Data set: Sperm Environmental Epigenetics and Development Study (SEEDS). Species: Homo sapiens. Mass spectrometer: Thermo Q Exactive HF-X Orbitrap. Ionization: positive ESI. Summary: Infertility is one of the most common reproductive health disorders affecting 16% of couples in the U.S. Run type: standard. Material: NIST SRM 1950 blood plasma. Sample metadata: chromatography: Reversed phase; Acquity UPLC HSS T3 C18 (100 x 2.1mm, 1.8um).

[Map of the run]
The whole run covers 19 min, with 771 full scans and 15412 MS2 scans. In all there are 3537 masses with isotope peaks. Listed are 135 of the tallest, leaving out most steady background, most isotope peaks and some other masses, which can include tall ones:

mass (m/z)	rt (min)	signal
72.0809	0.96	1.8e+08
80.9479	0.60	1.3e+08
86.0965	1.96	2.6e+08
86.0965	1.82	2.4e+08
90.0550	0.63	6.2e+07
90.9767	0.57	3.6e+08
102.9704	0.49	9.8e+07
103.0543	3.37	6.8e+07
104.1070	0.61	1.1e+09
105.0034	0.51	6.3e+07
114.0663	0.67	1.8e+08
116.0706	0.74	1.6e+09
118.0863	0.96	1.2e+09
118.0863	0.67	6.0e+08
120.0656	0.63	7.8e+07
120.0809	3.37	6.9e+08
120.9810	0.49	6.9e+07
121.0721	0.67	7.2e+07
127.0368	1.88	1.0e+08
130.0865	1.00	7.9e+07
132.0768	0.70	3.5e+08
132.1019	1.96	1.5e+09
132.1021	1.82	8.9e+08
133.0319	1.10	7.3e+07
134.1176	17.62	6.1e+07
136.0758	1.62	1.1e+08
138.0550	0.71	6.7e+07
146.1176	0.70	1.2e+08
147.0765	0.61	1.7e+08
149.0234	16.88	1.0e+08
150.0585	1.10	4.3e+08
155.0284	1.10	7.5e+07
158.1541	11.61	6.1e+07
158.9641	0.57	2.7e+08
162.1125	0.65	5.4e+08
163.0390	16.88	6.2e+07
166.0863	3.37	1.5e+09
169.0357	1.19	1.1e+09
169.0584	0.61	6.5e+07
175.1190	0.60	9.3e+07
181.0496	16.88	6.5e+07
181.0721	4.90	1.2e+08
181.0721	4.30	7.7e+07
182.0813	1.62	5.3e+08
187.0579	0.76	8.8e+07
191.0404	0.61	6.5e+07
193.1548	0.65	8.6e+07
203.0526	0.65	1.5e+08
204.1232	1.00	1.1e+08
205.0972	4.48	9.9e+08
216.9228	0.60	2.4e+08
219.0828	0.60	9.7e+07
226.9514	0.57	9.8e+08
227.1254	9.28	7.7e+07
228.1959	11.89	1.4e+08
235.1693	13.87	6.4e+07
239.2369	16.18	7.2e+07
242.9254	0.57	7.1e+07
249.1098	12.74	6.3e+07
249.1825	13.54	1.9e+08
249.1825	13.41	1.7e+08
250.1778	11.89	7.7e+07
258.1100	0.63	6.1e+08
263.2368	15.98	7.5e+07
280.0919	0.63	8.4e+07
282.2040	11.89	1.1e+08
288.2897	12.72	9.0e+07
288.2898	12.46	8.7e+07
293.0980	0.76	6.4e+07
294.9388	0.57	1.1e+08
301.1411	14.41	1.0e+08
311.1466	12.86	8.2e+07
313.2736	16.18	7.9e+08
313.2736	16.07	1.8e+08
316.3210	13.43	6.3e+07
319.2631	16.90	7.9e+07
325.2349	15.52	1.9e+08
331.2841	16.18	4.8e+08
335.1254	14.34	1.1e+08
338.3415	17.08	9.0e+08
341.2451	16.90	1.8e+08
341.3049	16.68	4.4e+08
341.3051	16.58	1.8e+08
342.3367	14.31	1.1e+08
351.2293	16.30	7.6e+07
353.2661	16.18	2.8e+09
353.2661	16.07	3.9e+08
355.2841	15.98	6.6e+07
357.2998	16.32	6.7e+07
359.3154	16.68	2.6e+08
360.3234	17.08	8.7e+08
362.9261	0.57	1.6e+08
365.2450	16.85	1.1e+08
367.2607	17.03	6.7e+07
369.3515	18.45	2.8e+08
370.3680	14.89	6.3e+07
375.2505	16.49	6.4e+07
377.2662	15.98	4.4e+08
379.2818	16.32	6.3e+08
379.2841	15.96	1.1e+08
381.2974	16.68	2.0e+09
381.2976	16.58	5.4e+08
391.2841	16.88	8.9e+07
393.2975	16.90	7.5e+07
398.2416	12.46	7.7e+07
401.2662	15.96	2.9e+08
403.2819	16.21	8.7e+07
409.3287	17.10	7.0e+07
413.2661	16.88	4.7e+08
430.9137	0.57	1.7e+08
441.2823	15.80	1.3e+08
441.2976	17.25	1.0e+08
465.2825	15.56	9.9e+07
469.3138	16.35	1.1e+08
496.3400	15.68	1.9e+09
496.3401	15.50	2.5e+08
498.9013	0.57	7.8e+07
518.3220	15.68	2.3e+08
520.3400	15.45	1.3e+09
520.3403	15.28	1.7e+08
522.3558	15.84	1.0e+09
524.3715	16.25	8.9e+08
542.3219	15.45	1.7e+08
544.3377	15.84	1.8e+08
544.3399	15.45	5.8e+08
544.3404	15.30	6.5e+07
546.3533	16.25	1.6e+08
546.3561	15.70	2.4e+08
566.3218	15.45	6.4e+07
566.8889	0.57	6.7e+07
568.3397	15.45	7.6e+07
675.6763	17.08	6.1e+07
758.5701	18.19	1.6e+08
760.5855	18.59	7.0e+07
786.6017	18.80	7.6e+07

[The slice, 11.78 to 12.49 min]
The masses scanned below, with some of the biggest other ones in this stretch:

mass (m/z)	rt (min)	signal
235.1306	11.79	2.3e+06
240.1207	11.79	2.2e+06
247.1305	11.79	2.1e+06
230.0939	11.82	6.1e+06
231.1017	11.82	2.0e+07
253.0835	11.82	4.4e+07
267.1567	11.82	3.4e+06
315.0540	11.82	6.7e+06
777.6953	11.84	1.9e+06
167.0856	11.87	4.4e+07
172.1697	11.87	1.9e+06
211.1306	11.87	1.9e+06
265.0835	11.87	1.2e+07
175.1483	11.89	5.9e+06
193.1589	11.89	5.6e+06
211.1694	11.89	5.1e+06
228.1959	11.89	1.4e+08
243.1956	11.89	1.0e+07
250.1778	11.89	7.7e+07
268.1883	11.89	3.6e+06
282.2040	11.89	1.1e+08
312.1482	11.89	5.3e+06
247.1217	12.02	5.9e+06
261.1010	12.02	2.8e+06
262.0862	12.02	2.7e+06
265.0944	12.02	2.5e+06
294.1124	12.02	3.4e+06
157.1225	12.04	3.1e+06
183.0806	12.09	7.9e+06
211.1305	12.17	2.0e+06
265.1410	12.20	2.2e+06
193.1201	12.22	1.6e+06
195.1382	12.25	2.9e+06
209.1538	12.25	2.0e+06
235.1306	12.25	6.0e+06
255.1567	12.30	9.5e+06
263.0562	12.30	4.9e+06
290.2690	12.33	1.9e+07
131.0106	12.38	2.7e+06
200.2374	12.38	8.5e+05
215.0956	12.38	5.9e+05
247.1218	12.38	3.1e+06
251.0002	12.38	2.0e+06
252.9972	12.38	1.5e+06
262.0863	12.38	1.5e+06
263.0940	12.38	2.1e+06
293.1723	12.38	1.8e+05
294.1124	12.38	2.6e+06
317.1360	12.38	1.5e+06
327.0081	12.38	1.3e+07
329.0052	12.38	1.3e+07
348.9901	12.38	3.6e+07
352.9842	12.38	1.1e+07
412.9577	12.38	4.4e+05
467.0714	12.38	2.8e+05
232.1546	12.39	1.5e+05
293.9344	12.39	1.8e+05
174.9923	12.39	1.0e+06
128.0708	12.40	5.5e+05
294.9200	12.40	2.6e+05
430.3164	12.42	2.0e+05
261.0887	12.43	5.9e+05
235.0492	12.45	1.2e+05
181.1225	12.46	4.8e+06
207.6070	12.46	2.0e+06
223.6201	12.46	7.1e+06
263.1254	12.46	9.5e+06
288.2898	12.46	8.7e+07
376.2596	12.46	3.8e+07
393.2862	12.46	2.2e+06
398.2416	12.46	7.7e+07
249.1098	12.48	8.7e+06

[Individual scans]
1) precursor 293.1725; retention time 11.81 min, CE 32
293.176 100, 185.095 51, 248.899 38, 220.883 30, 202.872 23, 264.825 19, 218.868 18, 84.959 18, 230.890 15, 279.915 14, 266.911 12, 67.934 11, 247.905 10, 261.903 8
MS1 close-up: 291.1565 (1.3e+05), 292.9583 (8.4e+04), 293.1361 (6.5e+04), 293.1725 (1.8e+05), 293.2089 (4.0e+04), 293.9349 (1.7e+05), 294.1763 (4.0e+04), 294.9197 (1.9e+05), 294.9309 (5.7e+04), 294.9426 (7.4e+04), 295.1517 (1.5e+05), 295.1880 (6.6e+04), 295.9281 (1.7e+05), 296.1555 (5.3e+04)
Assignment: Likely inorganic or metal-containing ion. The spectrum may be mixed.

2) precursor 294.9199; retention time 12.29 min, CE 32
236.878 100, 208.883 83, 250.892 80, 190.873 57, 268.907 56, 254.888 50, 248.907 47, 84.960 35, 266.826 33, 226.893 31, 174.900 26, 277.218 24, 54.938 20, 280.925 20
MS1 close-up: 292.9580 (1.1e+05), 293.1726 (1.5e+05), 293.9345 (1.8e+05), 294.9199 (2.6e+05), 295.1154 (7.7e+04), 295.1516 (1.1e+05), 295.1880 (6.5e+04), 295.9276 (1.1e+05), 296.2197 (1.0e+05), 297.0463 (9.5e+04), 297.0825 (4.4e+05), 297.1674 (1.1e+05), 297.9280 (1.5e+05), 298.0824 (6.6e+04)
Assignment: Likely inorganic or metal-containing ion.

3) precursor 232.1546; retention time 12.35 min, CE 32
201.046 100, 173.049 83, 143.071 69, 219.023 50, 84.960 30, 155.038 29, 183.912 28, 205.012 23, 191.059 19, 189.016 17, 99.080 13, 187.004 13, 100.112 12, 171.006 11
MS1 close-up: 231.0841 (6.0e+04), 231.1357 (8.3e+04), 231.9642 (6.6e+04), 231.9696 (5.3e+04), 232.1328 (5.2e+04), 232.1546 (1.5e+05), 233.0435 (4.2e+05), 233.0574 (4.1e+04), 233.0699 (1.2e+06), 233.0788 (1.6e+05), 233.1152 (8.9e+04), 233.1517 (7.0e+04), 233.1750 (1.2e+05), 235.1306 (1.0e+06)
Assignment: Small ions: 143.071 C7H11O3+, 100.112 C6H14N+, 99.080 C6H11O+. The spectrum may be mixed.

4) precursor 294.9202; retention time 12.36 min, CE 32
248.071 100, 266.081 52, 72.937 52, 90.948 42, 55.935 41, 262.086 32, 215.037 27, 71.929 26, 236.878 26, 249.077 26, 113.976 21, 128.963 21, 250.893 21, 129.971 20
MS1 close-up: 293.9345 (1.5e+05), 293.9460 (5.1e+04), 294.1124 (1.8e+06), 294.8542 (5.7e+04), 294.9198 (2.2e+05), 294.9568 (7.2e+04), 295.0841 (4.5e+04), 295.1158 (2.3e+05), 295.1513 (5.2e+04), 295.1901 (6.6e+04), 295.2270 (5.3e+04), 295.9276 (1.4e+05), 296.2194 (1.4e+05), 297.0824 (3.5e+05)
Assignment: Likely inorganic or metal-containing ion. The spectrum may be mixed.

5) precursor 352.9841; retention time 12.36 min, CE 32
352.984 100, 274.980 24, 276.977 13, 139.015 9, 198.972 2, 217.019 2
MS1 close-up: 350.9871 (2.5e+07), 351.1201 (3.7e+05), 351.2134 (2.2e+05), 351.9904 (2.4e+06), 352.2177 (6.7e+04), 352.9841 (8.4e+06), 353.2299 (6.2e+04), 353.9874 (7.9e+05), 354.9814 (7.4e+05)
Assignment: Likely inorganic or metal-containing ion.

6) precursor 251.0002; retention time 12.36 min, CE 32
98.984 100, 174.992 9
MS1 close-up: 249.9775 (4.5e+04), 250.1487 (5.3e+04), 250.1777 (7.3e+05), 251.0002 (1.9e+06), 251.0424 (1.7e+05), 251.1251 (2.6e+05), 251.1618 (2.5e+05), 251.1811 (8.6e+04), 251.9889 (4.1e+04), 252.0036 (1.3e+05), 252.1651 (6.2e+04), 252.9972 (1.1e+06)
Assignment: Best ion formula, uncertain: C6H14Cl2O4P+. Likely class: Organic phosphoric acids and derivatives.
Chance of each structure for C6H13Cl2O4P [M+H]+: Bis-(1-chloro-2-propyl) phosphate, CC(CCl)OP(=O)(O)OC(C)CCl (0.41) | other (0.59)

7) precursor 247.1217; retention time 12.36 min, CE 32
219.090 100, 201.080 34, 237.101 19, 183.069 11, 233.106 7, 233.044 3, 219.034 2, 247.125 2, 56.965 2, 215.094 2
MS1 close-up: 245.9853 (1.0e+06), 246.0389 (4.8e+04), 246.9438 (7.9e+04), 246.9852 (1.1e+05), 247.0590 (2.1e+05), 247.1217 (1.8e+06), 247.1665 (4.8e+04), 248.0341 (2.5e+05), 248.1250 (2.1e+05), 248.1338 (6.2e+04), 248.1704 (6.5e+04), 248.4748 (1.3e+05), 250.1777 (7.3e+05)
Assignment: Precursor loses C2H4 to 219.090, C2H6O to 201.080.

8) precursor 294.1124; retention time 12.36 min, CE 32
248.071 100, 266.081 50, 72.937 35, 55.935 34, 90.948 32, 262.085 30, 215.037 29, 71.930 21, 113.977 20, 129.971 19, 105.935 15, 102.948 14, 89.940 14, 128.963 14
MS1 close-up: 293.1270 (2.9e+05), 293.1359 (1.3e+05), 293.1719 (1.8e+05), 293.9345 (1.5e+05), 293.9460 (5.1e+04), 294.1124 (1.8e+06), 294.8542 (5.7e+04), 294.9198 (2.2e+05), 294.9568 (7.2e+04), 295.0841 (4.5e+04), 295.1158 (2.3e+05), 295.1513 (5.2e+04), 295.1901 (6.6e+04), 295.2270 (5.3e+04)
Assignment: Reads as iron adduct ion (FeC11H26O5+).

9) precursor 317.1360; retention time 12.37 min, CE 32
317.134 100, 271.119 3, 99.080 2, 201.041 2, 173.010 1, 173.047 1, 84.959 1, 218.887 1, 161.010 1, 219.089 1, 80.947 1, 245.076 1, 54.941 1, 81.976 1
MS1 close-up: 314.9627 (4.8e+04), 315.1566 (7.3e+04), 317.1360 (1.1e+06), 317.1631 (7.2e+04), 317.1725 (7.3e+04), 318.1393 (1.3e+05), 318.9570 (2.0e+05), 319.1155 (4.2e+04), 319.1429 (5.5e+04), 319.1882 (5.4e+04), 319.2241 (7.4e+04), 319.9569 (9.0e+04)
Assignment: Best ion formula, uncertain: C16H22NaO5+. A better scan would help confirm this.

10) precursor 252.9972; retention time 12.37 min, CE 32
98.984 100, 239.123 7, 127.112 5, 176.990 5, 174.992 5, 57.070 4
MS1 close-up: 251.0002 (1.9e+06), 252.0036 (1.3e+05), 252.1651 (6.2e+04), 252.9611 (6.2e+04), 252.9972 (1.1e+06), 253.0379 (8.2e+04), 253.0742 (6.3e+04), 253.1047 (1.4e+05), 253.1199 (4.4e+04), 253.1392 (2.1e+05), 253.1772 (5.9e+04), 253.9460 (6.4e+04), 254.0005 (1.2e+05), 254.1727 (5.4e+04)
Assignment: C6H14Cl2O4P+; most likely C6H13Cl2O4P as [M+H]+. No structure assigned. Likely class: Organic phosphoric acids and derivatives. What was isolated is the M+2 isotope of that ion.

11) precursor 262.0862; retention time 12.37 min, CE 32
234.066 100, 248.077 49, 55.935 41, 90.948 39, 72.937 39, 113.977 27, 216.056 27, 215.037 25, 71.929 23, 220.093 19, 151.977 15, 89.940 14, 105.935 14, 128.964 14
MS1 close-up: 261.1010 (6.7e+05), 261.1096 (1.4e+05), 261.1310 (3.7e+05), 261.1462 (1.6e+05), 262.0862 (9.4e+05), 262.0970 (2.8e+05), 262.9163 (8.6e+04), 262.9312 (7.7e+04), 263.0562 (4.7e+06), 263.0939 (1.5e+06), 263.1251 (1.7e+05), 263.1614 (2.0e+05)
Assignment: Reads as iron adduct ion (FeC10H22O4+).

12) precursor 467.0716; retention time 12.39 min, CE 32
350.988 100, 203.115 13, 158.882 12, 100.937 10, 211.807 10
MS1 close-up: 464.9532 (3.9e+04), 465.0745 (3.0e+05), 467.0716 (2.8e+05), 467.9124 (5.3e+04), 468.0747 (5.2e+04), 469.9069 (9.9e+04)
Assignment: Likely inorganic or metal-containing ion.

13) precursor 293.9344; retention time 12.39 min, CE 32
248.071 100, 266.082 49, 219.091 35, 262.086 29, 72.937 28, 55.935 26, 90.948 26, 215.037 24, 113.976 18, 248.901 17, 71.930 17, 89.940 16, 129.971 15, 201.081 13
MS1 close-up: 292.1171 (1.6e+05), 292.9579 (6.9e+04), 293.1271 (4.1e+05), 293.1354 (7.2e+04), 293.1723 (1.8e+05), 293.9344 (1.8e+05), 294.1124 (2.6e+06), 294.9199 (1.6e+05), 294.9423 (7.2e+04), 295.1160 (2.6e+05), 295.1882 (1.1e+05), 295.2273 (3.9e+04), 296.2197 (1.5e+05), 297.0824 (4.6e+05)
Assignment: Likely inorganic or metal-containing ion. The spectrum may be mixed.

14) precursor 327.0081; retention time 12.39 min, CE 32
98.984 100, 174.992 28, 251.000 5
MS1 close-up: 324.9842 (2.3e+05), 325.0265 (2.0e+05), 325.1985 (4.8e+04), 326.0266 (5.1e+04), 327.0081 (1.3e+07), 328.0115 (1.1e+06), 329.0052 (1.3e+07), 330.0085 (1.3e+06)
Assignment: Best ion formula, uncertain: C9H19Cl3O4P+.
Chance of each structure for C9H18Cl3O4P [M+H]+: Tris(2-chloropropyl) phosphate, CC(Cl)COP(=O)(OCC(C)Cl)OCC(C)Cl (0.29) | Tris(1-chloro-2-propyl)phosphate, CC(CCl)OP(=O)(OC(C)CCl)OC(C)CCl (0.17) | bis(1-chloropropan-2-yl) 2-chloropropyl phosphate, CC(Cl)COP(=O)(OC(C)CCl)OC(C)CCl (0.06) | 1-chloropropan-2-yl bis(2-chloropropyl) phosphate, CC(Cl)COP(=O)(OCC(C)Cl)OC(C)CCl (0.04) | Tris(3-chloropropyl) phosphate, O=P(OCCCCl)(OCCCCl)OCCCCl (0.04) | other (0.40)

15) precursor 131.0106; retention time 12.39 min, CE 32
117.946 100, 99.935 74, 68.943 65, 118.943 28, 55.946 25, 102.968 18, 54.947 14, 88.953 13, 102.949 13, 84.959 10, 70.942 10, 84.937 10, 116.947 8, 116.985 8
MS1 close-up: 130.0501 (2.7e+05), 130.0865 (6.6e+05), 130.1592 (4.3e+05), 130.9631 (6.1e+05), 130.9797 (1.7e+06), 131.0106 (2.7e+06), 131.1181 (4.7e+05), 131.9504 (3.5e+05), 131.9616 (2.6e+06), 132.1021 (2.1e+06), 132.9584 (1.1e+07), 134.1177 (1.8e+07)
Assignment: Likely inorganic or metal-containing ion. The spectrum may be mixed.

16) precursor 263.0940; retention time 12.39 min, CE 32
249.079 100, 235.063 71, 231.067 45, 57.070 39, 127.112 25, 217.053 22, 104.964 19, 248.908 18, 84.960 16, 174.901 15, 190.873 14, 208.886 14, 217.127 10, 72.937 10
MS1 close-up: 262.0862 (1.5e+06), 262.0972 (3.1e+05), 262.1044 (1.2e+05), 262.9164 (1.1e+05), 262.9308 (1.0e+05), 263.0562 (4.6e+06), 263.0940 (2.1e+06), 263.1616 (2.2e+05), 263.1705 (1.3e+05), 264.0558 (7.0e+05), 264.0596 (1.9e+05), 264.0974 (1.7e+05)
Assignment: Precursor loses C2H4 to 235.063, CH4O to 231.067. Small ions: 127.112 C8H15O+, 57.070 C4H9+. The spectrum may be mixed.

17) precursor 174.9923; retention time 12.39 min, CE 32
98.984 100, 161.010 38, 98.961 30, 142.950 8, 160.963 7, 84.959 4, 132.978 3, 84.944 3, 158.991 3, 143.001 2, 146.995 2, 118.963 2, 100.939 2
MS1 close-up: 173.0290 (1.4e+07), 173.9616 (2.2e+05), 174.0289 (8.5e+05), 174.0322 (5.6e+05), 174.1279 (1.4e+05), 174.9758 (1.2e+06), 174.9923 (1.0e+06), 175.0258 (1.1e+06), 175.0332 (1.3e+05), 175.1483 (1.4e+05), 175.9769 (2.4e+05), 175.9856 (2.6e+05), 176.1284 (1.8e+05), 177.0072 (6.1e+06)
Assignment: Likely inorganic or metal-containing ion. The spectrum may be mixed.

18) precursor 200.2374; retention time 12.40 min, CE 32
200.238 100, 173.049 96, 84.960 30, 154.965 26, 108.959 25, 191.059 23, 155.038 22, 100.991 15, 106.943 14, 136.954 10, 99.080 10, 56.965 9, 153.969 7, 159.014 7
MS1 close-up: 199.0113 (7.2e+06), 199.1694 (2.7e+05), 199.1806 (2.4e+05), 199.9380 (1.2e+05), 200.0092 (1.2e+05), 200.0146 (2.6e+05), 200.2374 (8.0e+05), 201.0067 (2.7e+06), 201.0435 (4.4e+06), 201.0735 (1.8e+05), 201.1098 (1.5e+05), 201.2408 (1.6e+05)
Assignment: Best ion formula, uncertain: C13H30N+. This spectrum alone may not be enough to confirm it. Some main peaks are unassigned, so the spectrum may be mixed.

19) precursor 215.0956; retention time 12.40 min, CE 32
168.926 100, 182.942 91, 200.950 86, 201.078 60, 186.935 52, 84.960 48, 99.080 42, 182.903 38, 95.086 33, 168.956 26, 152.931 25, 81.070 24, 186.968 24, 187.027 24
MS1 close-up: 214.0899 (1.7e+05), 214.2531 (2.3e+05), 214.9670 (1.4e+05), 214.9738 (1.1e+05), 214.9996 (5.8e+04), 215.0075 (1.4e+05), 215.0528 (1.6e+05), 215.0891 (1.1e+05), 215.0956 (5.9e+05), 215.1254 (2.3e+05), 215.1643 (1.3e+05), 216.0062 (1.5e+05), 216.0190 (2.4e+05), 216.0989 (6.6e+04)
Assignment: Small ions: 99.080 C6H11O+, 95.086 C7H11+, 81.070 C6H9+. The spectrum may be mixed.

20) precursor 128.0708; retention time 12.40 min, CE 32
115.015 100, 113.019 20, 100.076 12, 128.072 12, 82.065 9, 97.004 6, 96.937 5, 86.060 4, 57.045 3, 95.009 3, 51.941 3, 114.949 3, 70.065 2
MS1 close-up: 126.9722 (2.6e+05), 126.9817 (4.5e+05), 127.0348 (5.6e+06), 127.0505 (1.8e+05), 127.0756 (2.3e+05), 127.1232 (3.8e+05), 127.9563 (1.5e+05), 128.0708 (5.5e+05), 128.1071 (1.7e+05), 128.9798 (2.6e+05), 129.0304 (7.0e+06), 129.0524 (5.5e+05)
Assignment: Best ion formula, uncertain: C6H10NO2+. This spectrum alone may not be enough to confirm it. Some main peaks are unassigned, so the spectrum may be mixed. The spectrum may be mixed.

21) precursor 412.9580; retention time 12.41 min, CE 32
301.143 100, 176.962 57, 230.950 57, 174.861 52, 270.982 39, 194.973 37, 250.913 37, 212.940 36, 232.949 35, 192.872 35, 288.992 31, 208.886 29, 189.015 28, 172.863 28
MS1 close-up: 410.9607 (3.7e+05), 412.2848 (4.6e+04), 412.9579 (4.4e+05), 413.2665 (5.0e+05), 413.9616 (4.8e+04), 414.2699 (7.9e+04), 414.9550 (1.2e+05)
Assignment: Likely inorganic or metal-containing ion. The spectrum may be mixed.

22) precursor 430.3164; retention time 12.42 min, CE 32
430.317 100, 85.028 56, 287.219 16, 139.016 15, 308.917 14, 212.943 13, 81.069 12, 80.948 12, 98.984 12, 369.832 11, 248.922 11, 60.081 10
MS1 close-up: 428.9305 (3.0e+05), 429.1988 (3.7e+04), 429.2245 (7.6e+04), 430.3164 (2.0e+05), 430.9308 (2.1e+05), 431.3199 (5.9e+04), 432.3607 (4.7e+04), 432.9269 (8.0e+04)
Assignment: A weak lead: CAR 16:1;O2, C23H43NO6, [M+H]+. The spectrum may be mixed.

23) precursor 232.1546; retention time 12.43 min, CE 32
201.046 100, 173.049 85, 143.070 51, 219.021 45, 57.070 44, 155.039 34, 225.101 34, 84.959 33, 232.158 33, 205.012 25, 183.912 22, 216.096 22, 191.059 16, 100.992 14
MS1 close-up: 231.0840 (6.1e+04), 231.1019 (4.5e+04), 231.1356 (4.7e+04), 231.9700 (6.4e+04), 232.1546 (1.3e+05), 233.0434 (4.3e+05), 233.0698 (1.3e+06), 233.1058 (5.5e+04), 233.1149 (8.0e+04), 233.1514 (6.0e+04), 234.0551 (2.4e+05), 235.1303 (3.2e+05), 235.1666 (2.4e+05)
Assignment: Small ions: 143.070 C7H11O3+, 57.070 C4H9+.

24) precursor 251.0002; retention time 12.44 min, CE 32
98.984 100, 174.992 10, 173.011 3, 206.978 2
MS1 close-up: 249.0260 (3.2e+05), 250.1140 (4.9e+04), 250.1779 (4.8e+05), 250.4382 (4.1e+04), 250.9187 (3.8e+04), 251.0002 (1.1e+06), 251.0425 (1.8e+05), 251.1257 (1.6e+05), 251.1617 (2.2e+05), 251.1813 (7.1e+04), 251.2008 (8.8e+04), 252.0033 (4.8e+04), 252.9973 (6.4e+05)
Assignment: C6H14Cl2O4P+; most likely C6H13Cl2O4P as [M+H]+. No structure assigned. Likely class: Organic phosphoric acids and derivatives.
Chance of each structure for C6H13Cl2O4P [M+H]+: Bis-(1-chloro-2-propyl) phosphate, CC(CCl)OP(=O)(O)OC(C)CCl (0.48) | other (0.52)

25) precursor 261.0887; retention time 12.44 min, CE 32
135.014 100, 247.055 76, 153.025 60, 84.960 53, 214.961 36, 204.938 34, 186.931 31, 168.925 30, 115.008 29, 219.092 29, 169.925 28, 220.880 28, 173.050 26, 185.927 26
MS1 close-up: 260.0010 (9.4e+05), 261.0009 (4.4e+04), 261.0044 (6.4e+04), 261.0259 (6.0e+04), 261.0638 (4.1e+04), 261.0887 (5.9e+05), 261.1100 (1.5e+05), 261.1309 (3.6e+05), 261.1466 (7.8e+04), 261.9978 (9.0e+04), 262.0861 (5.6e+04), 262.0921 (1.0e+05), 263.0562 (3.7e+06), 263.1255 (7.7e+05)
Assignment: Best ion formula, uncertain: C16H14NaO2+. Another ion of the same compound would help confirm this. The spectrum may be mixed.

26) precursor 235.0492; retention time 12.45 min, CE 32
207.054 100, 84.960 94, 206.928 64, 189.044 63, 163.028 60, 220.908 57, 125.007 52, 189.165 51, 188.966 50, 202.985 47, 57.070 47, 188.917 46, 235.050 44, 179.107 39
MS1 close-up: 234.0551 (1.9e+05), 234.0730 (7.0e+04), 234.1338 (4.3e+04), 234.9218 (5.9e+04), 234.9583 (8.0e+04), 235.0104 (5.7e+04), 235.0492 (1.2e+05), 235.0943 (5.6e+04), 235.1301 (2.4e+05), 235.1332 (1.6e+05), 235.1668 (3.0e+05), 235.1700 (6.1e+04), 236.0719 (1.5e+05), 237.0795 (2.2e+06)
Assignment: Precursor loses CO to 207.054, CH2O2 to 189.044. Small ions: 57.070 C4H9+. The spectrum may be mixed.

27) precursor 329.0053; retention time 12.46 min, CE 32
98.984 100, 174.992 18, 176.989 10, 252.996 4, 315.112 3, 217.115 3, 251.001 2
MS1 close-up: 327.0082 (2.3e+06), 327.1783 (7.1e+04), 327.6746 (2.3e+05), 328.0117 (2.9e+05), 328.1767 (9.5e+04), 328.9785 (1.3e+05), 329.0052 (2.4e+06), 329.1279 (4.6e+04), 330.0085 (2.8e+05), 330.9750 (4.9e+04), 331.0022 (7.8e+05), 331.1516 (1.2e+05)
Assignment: Best ion formula, uncertain: C9H19Cl3O4P+. What was isolated is the M+2 isotope of that ion.

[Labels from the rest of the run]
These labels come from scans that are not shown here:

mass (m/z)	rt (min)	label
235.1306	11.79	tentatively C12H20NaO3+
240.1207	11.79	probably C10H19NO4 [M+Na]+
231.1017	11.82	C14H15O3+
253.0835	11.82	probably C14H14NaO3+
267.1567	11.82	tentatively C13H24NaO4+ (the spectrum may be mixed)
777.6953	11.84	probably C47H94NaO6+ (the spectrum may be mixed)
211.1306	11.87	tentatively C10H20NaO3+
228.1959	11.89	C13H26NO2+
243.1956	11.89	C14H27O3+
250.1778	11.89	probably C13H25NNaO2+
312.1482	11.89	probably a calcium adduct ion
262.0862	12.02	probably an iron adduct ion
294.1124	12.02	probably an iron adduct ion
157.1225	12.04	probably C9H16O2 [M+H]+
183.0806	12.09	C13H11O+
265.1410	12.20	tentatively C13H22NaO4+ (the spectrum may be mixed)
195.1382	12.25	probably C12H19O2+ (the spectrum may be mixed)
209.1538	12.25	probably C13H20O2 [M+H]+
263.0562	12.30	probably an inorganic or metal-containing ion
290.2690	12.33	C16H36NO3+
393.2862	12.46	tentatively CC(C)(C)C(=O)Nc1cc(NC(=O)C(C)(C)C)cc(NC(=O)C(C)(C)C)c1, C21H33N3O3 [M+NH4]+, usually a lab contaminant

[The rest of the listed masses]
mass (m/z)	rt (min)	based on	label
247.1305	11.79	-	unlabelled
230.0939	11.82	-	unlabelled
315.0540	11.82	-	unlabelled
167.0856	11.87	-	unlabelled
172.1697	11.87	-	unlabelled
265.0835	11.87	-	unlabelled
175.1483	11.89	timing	probably [M+H-2H2O]+ of the molecule that gives 228.1959 (C13H22O2)
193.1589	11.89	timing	probably [M+H-H2O]+ of the molecule that gives 228.1959 (C13H22O2)
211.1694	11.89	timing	probably [M+H]+ of the molecule that gives 228.1959 (C13H22O2)
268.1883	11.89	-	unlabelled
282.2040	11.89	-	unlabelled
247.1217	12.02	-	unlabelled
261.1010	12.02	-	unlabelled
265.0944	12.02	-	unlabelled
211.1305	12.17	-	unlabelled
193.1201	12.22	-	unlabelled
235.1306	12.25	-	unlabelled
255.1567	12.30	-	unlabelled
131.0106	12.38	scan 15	probably an inorganic or metal-containing ion
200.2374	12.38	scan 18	tentatively C13H30N+ (the spectrum may be mixed)
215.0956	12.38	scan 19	unlabelled
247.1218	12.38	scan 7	unlabelled
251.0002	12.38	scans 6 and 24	probably C6H13Cl2O4P [M+H]+
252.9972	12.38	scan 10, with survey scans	probably an isotope peak of 251.0002
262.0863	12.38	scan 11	probably an iron adduct ion
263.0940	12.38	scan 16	unlabelled
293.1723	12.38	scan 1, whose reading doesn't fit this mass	unlabelled
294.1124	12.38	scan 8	probably an iron adduct ion
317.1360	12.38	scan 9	tentatively C16H22NaO5+
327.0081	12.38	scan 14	tentatively C9H19Cl3O4P+
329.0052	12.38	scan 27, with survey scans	probably an isotope peak of 327.0081
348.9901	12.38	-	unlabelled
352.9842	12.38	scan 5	probably an inorganic or metal-containing ion
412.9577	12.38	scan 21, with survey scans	probably an isotope peak of 410.9608
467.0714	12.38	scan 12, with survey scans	probably an isotope peak of 465.0742
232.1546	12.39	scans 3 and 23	unlabelled
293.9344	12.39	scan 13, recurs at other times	probably an inorganic or metal-containing ion (perhaps background, or a peak's tail)
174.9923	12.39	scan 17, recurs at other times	probably an inorganic or metal-containing ion (perhaps background, or a peak's tail)
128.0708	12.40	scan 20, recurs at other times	tentatively C6H10NO2+ (the spectrum may be mixed) (perhaps background, or a peak's tail)
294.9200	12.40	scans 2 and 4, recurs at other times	probably an inorganic or metal-containing ion (perhaps background, or a peak's tail)
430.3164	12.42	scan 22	tentatively CAR 16:1;O2, C23H43NO6 [M+H]+ (the spectrum may be mixed)
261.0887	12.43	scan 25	tentatively C16H14NaO2+ (the spectrum may be mixed)
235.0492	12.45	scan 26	unlabelled
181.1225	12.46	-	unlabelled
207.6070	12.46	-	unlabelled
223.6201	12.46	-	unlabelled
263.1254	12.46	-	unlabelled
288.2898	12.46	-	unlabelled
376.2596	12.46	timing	probably [M+H]+ of the molecule that gives 393.2862 (C21H33N3O3), usually a lab contaminant
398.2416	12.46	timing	probably [M+Na]+ of the molecule that gives 393.2862 (C21H33N3O3), usually a lab contaminant
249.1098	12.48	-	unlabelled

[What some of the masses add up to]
- At 11.89 min, 4 masses probably come from one molecule, C13H22O2: 228.1959 [M+NH4]+, 211.1694 [M+H]+, 193.1589 [M+H-H2O]+ and 175.1483 [M+H-2H2O]+.
- At 12.46 min, 3 masses probably come from one molecule, tentatively CC(C)(C)C(=O)Nc1cc(NC(=O)C(C)(C)C)cc(NC(=O)C(C)(C)C)c1 (C21H33N3O3), usually a lab contaminant: 393.2862 [M+NH4]+, 376.2596 [M+H]+ and 398.2416 [M+Na]+.